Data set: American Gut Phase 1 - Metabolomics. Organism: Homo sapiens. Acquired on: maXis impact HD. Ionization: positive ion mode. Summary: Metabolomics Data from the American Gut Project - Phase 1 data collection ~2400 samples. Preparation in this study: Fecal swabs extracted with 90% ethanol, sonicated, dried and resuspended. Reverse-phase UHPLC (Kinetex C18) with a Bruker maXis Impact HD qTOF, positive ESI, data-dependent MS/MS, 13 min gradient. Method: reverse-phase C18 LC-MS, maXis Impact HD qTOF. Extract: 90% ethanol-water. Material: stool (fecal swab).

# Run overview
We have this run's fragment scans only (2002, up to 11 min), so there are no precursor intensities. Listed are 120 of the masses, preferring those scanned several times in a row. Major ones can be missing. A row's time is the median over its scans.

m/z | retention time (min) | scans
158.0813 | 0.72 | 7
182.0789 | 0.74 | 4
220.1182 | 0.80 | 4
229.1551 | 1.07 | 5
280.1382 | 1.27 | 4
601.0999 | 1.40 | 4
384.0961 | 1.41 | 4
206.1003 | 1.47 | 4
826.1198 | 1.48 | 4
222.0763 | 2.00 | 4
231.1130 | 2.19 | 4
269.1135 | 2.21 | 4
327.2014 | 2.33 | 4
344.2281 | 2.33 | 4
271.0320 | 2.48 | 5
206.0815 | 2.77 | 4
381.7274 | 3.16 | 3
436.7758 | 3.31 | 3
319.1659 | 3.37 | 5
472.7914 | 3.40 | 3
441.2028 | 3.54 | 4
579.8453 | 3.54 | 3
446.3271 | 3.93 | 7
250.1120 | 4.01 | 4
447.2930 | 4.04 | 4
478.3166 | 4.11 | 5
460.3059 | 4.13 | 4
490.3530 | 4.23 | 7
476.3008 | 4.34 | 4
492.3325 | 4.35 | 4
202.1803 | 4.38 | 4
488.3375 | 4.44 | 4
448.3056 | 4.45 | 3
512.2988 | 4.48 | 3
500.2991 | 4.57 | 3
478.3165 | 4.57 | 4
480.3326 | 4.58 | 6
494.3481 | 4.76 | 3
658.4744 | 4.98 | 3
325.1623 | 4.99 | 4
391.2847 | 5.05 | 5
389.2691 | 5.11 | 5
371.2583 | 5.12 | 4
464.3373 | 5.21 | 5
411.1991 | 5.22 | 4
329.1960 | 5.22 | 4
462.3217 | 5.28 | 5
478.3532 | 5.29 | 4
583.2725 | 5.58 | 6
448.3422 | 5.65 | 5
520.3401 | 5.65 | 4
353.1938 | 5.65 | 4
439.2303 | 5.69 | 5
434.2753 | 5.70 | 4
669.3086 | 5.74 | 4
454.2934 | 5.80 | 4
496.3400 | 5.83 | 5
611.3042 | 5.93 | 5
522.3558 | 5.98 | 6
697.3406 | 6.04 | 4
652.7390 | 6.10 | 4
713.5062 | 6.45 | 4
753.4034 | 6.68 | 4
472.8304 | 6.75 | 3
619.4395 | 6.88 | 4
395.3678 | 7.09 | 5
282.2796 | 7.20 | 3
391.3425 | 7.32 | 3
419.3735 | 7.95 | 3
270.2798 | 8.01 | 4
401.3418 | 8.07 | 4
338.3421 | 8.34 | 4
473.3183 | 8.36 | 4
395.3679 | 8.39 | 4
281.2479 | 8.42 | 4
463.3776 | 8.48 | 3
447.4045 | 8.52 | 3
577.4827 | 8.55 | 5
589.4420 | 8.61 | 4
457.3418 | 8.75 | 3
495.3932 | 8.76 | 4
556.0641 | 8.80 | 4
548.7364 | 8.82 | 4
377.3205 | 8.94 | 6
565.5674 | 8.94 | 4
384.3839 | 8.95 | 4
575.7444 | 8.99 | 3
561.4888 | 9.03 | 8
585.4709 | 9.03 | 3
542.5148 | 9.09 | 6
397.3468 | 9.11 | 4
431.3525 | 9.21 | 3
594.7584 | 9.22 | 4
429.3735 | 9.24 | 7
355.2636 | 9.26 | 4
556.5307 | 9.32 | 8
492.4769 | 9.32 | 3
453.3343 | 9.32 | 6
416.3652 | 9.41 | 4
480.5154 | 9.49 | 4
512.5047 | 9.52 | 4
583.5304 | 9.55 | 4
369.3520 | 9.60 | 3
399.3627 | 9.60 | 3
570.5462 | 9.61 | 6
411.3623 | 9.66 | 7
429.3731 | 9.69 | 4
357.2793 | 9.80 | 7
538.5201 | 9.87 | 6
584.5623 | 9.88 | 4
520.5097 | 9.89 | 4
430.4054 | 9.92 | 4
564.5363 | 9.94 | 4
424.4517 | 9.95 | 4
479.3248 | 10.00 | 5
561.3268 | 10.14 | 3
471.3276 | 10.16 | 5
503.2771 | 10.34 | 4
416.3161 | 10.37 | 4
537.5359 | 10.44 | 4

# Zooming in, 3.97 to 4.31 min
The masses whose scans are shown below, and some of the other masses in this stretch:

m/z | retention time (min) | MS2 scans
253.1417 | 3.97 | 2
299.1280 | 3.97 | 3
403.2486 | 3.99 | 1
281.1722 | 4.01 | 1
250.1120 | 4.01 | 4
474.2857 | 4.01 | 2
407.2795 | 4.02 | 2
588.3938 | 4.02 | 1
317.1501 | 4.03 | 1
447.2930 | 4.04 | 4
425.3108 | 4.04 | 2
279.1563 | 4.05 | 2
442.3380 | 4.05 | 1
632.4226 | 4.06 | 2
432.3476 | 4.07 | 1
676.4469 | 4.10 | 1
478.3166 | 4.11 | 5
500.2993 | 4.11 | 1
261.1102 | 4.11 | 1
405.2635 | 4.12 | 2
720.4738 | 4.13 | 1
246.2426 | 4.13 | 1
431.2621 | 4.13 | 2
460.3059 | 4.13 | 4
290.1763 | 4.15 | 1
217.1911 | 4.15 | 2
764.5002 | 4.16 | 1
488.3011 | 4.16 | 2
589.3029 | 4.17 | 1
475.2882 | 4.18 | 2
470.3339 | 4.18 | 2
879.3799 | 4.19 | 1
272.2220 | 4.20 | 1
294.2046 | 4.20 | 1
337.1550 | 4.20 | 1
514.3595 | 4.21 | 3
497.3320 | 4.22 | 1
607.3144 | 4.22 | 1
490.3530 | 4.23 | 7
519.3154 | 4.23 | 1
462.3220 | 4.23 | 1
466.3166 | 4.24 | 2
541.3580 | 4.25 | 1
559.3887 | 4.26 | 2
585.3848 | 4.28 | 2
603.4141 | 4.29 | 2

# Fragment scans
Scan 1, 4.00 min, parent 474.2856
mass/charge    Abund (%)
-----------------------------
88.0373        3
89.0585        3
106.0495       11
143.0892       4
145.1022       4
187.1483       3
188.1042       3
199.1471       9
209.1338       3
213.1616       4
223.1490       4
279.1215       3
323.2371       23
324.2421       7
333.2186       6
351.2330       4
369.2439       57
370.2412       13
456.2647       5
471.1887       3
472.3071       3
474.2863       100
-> Best ion formula, uncertain: C27H40NO6+. This scan alone may not settle the call.

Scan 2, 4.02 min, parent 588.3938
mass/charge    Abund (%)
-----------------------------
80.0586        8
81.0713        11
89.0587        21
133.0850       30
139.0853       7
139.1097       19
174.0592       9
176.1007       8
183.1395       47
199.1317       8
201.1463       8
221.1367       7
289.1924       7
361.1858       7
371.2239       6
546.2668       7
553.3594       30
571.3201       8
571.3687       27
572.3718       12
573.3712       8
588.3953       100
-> Best ion formula, uncertain: C27H58NO12+. This scan alone may not settle the call.

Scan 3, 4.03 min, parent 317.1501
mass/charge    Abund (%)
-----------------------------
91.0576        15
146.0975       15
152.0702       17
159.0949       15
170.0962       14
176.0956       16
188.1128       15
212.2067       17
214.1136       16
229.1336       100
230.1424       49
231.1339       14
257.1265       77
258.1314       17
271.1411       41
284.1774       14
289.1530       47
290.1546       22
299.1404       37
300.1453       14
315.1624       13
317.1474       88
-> Likely formula C17H20N2O4 ([M+H]+, ion C17H21N2O4+).

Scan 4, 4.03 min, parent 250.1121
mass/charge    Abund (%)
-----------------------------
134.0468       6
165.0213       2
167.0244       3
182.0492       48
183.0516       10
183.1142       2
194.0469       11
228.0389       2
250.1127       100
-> Best ion formula, uncertain: C11H16N5S+. Possibly formed in the source. Confidence 0.73.
Peaks: m/z 250.1127 precursor; m/z 182.0492 C6H8N5S+; m/z 134.0468 C5H4N5+

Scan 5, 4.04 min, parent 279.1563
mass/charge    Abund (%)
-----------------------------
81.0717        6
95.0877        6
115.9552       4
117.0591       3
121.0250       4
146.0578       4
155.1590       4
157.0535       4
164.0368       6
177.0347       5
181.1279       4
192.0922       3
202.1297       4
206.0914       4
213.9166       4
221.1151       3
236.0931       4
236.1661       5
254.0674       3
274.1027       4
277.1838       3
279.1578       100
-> Best ion formula, uncertain: C14H24NaO4+. Another ion of the same compound would help confirm this.

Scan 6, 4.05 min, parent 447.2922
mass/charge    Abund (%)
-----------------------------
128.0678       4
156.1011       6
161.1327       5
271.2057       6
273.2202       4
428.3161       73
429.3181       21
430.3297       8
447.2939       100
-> Best ion formula, uncertain: C21H44NaO8+. Another ion of the same compound would help confirm this.

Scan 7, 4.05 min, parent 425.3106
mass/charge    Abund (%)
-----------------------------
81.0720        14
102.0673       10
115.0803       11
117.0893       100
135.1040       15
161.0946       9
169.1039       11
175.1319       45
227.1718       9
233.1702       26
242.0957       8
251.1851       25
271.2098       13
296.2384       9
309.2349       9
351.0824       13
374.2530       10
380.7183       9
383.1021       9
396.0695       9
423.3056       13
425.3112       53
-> Best ion formula, uncertain: C21H45O8+. Some main peaks are unassigned, so the spectrum may be mixed.

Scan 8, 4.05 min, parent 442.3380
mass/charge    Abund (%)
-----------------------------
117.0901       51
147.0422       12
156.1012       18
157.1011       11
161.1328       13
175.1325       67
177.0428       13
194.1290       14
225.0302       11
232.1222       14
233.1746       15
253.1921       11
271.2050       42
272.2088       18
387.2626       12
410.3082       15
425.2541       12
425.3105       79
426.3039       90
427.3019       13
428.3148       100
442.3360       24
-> Best ion formula, uncertain: C21H48NO8+.

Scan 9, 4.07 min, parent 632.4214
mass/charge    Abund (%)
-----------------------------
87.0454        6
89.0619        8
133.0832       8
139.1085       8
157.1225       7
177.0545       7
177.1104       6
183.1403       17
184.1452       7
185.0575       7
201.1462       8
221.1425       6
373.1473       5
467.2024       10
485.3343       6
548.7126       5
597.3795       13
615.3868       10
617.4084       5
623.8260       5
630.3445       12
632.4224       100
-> Best ion formula, uncertain: C29H62NO13+. This scan alone may not settle the call.

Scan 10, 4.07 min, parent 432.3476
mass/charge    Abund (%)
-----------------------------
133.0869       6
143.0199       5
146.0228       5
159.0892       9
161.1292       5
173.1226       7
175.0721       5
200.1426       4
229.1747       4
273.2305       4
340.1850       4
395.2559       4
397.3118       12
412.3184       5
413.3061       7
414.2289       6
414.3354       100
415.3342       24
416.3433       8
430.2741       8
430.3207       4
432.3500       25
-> The ion is C27H46NO3+. Confidence 0.99.
Peaks: m/z 432.3500 precursor; m/z 414.3354 C27H44NO2+; m/z 200.1426 C14H18N+

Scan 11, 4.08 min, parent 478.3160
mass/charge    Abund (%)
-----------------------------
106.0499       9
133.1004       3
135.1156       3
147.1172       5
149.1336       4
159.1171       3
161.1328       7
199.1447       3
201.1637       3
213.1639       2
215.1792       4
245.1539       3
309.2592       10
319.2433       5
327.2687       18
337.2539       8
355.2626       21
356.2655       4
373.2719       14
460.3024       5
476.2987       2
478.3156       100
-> Likely formula C27H43NO6 ([M+H]+, ion C27H44NO6+). Confidence 0.90.
Peaks: m/z 478.3156 precursor; m/z 355.2626 C24H35O2+; m/z 327.2687 C23H35O+; m/z 245.1539 C16H21O2+; m/z 215.1792 C16H23+; m/z 213.1639 C16H21+; m/z 201.1637 C15H21+; m/z 161.1328 C12H17+; m/z 159.1171 C12H15+; m/z 147.1172 C11H15+; m/z 133.1004 C10H13+; m/z 106.0499 C3H8NO3+
Possible structures for C27H43NO6 [M+H]+ (probability): CC(CCC(=O)NC(CO)C(=O)O)C1CCC2C3CCC4CC(O)CCC4(C)C3CC(=O)C12C (in silico) 0.15; other 0.85

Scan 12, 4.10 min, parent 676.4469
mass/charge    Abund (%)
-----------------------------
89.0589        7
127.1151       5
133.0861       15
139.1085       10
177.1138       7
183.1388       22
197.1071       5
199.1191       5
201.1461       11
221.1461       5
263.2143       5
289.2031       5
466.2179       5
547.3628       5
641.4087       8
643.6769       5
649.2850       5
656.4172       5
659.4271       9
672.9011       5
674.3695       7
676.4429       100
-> Precursor loses H2O + NH3 to 641.4087. Fragments with one fitting formula: 133.0861 C6H13O3+. Often a marker: 133.0861 (polyethylene glycol unit); isomers are possible. No formula scored well. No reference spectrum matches.

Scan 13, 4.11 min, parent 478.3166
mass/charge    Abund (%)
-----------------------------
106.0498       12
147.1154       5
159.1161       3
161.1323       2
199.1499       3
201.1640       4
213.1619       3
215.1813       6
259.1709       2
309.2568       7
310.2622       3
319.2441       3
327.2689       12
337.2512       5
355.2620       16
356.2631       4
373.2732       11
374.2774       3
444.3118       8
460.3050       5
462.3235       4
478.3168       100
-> The ion is C27H44NO6+. Confidence 1.00. Likely class: Steroids and steroid derivatives.
Peaks: m/z 478.3168 precursor; m/z 460.3050 C27H42NO5+; m/z 373.2732 C24H37O3+; m/z 355.2620 C24H35O2+; m/z 337.2512 C24H33O+; m/z 327.2689 C23H35O+; m/z 309.2568 C23H33+; m/z 201.1640 C15H21+; m/z 161.1323 C12H17+; m/z 159.1161 C12H15+; m/z 106.0498 C3H8NO3+

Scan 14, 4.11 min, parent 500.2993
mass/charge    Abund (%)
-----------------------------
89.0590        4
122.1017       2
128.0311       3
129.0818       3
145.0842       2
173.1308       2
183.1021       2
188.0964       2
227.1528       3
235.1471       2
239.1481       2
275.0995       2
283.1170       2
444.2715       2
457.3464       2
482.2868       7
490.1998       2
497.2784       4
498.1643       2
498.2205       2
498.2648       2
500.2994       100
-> Comes out with scan 11, and together they fit one molecule, C27H43NO6, as [M+H]+ there and [M+Na]+ here. Without that clue: Precursor loses H2O to 482.2868. Fragments with one fitting formula: 89.0590 C4H9O2+. Often a marker: 89.0590 (polyethylene glycol unit); isomers are possible. No formula scored well. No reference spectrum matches.

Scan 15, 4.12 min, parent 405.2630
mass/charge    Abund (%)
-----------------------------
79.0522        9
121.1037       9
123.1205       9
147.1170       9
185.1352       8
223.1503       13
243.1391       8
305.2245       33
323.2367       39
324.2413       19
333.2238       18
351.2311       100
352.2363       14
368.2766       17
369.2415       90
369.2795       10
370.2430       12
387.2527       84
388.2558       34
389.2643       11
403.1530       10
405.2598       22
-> Likely formula C24H36O5 ([M+H]+, ion C24H37O5+). Confidence 0.81.
Peaks: m/z 405.2598 precursor; m/z 387.2527 C24H35O4+; m/z 369.2415 C24H33O3+; m/z 351.2311 C24H31O2+; m/z 323.2367 C23H31O+; m/z 147.1170 C11H15+
Possible structures for C24H36O5 [M+H]+ (probability): 2beta,3beta-Dihydroxy-6-oxo-5alpha-chol-7-en-24-oic acid, CC(CCC(=O)O)C1CCC2C3=CC(=O)C4CC(O)C(O)CC4(C)C3CCC21C 0.10; 3alpha-Hydroxy-1,7-dioxo-5beta-cholan-24-oic Acid, CC(CCC(=O)O)C1CCC2C3C(=O)CC4CC(O)CC(=O)C4(C)C3CCC12C 0.06; CC(CCC(=O)O)C1CCC2C3C(=CC(=O)C12C)C1(C)CCC(O)CC1CC3O 0.05; 3a-7,12-diketo-cholanic-acid, CC(CCC(=O)O)C1CCC2C3C(=O)CC4CC(O)CCC4(C)C3CC(=O)C12C 0.04; other 0.75

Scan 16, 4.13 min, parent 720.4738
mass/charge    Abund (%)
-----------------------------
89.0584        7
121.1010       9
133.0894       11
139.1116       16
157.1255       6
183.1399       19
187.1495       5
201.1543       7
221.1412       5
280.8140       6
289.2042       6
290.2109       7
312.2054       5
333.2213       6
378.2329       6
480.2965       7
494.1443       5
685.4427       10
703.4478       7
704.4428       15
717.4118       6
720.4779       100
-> Precursor loses NH3 to 703.4478. Fragments with one fitting formula: 139.1116 C9H15O+, 121.1010 C9H13+. No formula scored well. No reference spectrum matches.

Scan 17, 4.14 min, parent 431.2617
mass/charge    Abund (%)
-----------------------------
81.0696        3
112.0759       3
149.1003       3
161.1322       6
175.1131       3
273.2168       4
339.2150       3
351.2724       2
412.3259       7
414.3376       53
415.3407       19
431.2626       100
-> Fragments with one fitting formula: 161.1322 C12H17+, 112.0759 C6H10NO+, 81.0696 C6H9+. No formula scored well. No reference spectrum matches.

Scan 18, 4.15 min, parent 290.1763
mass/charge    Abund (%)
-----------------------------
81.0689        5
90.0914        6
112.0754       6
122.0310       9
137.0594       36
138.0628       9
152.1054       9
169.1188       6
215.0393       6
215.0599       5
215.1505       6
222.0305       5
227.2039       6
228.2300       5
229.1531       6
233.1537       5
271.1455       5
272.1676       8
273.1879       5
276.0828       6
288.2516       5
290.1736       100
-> Fragments with one fitting formula: 112.0754 C6H10NO+, 90.0914 C4H12NO+. No formula scored well. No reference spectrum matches.

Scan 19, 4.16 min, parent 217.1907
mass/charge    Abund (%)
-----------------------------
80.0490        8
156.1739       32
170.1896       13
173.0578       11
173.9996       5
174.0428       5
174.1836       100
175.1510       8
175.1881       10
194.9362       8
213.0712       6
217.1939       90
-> Precursor loses HNCO to 174.1836. Fragments with one fitting formula: 170.1896 C11H24N+, 156.1739 C10H22N+. No formula scored well. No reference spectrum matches.

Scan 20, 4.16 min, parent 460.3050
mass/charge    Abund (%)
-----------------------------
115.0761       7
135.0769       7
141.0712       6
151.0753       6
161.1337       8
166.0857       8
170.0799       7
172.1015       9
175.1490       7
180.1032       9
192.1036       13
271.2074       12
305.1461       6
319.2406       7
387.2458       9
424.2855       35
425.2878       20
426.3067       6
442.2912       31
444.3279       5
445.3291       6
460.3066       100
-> The ion is C27H42NO5+. This scan alone may not settle the call.

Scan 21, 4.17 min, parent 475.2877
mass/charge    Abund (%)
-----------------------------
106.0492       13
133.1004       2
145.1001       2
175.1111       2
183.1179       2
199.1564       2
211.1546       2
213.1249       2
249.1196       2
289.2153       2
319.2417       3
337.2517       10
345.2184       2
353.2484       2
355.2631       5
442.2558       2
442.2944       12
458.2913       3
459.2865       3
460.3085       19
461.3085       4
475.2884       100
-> Fragments with one fitting formula: 106.0492 C3H8NO3+. No formula scored well. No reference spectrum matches.

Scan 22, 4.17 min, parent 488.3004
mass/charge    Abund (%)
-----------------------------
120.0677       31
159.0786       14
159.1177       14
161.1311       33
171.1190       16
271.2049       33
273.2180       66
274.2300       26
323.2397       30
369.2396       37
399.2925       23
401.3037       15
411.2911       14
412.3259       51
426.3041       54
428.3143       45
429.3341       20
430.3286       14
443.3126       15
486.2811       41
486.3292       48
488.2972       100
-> Best ion formula, uncertain: C28H42NO6+.

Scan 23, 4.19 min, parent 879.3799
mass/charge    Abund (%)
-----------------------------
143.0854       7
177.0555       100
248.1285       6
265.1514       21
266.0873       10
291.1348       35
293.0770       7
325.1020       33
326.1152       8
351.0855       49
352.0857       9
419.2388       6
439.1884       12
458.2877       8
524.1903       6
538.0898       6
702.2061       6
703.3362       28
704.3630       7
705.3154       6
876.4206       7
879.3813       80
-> Likely formula C48H54N4O12 ([M+H]+, ion C48H55N4O12+). This scan alone may not settle the call. Confidence 0.81.
Peaks: m/z 879.3813 precursor; m/z 705.3154 C42H45N2O8+; m/z 703.3362 C43H47N2O7+; m/z 524.1903 C28H30NO9+; m/z 419.2388 C19H35N2O8+; m/z 351.0855 C20H15O6+; m/z 293.0770 C13H13N2O6+; m/z 266.0873 C9H16NO8+; m/z 248.1285 C14H18NO3+; m/z 143.0854 C11H11+

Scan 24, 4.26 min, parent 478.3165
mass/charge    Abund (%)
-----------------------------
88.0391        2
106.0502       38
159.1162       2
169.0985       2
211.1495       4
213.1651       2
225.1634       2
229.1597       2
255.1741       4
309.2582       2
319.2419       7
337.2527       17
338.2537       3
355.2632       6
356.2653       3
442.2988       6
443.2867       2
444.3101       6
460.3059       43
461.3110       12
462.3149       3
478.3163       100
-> The ion is C27H44NO6+. Confidence 1.00.
Peaks: m/z 478.3163 precursor; m/z 460.3059 C27H42NO5+; m/z 355.2632 C24H35O2+; m/z 337.2527 C24H33O+; m/z 319.2419 C24H31+; m/z 309.2582 C23H33+; m/z 255.1741 C18H23O+; m/z 225.1634 C17H21+; m/z 159.1162 C12H15+; m/z 106.0502 C3H8NO3+; m/z 88.0391 C3H6NO2+

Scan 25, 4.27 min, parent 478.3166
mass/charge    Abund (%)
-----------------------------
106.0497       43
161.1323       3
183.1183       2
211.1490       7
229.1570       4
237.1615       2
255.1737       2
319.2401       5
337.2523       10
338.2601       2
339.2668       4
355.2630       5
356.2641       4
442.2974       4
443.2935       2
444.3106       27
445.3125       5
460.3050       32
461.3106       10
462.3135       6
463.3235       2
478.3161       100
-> The ion is C27H44NO6+. Confidence 1.00. Likely class: Steroids and steroid derivatives.
Peaks: m/z 478.3161 precursor; m/z 460.3050 C27H42NO5+; m/z 355.2630 C24H35O2+; m/z 339.2668 C24H35O+; m/z 337.2523 C24H33O+; m/z 255.1737 C18H23O+; m/z 161.1323 C12H17+; m/z 106.0497 C3H8NO3+

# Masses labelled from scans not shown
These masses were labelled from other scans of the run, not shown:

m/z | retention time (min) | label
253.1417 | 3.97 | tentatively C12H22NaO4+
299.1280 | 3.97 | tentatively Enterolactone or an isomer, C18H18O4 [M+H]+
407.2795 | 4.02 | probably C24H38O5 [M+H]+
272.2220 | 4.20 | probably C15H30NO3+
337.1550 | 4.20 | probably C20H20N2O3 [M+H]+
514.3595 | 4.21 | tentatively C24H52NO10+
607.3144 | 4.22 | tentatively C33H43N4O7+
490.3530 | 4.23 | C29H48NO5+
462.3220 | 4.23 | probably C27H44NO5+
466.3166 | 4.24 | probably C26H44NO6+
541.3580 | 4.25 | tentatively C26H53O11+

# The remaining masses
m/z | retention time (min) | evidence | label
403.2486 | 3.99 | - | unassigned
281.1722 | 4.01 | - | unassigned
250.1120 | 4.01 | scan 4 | tentatively C11H16N5S+
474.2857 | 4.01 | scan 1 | tentatively C27H40NO6+
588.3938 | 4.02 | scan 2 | tentatively C27H58NO12+
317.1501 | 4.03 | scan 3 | probably C17H20N2O4 [M+H]+
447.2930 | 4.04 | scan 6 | tentatively C21H44NaO8+
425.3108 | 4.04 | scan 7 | tentatively C21H45O8+ (the spectrum may be mixed)
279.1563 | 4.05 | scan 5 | tentatively C14H24NaO4+
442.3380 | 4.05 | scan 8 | tentatively C21H48NO8+
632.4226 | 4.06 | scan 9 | tentatively C29H62NO13+
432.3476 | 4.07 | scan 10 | C27H46NO3+
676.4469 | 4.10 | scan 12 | unassigned
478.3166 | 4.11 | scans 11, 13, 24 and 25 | probably C27H43NO6 [M+H]+
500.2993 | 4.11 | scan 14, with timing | probably [M+Na]+ of the molecule that gives 478.3166 (C27H43NO6)
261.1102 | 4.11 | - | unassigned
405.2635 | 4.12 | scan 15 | probably C24H36O5 [M+H]+
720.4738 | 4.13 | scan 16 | unassigned
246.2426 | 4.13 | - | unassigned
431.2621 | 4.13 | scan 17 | unassigned
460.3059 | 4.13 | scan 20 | probably C27H42NO5+
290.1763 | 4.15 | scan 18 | unassigned
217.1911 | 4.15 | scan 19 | unassigned
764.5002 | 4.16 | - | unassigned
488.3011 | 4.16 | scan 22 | tentatively C28H42NO6+
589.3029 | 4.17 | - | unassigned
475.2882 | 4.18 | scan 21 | unassigned
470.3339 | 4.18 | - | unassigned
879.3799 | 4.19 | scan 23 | probably C48H54N4O12 [M+H]+
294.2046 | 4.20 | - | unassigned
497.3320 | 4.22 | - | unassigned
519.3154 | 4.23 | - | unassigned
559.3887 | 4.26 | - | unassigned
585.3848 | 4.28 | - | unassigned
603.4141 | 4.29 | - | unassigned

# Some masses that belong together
- At 4.11 min, 2 masses probably come from one molecule, C27H43NO6: 478.3166 [M+H]+ and 500.2993 [M+Na]+.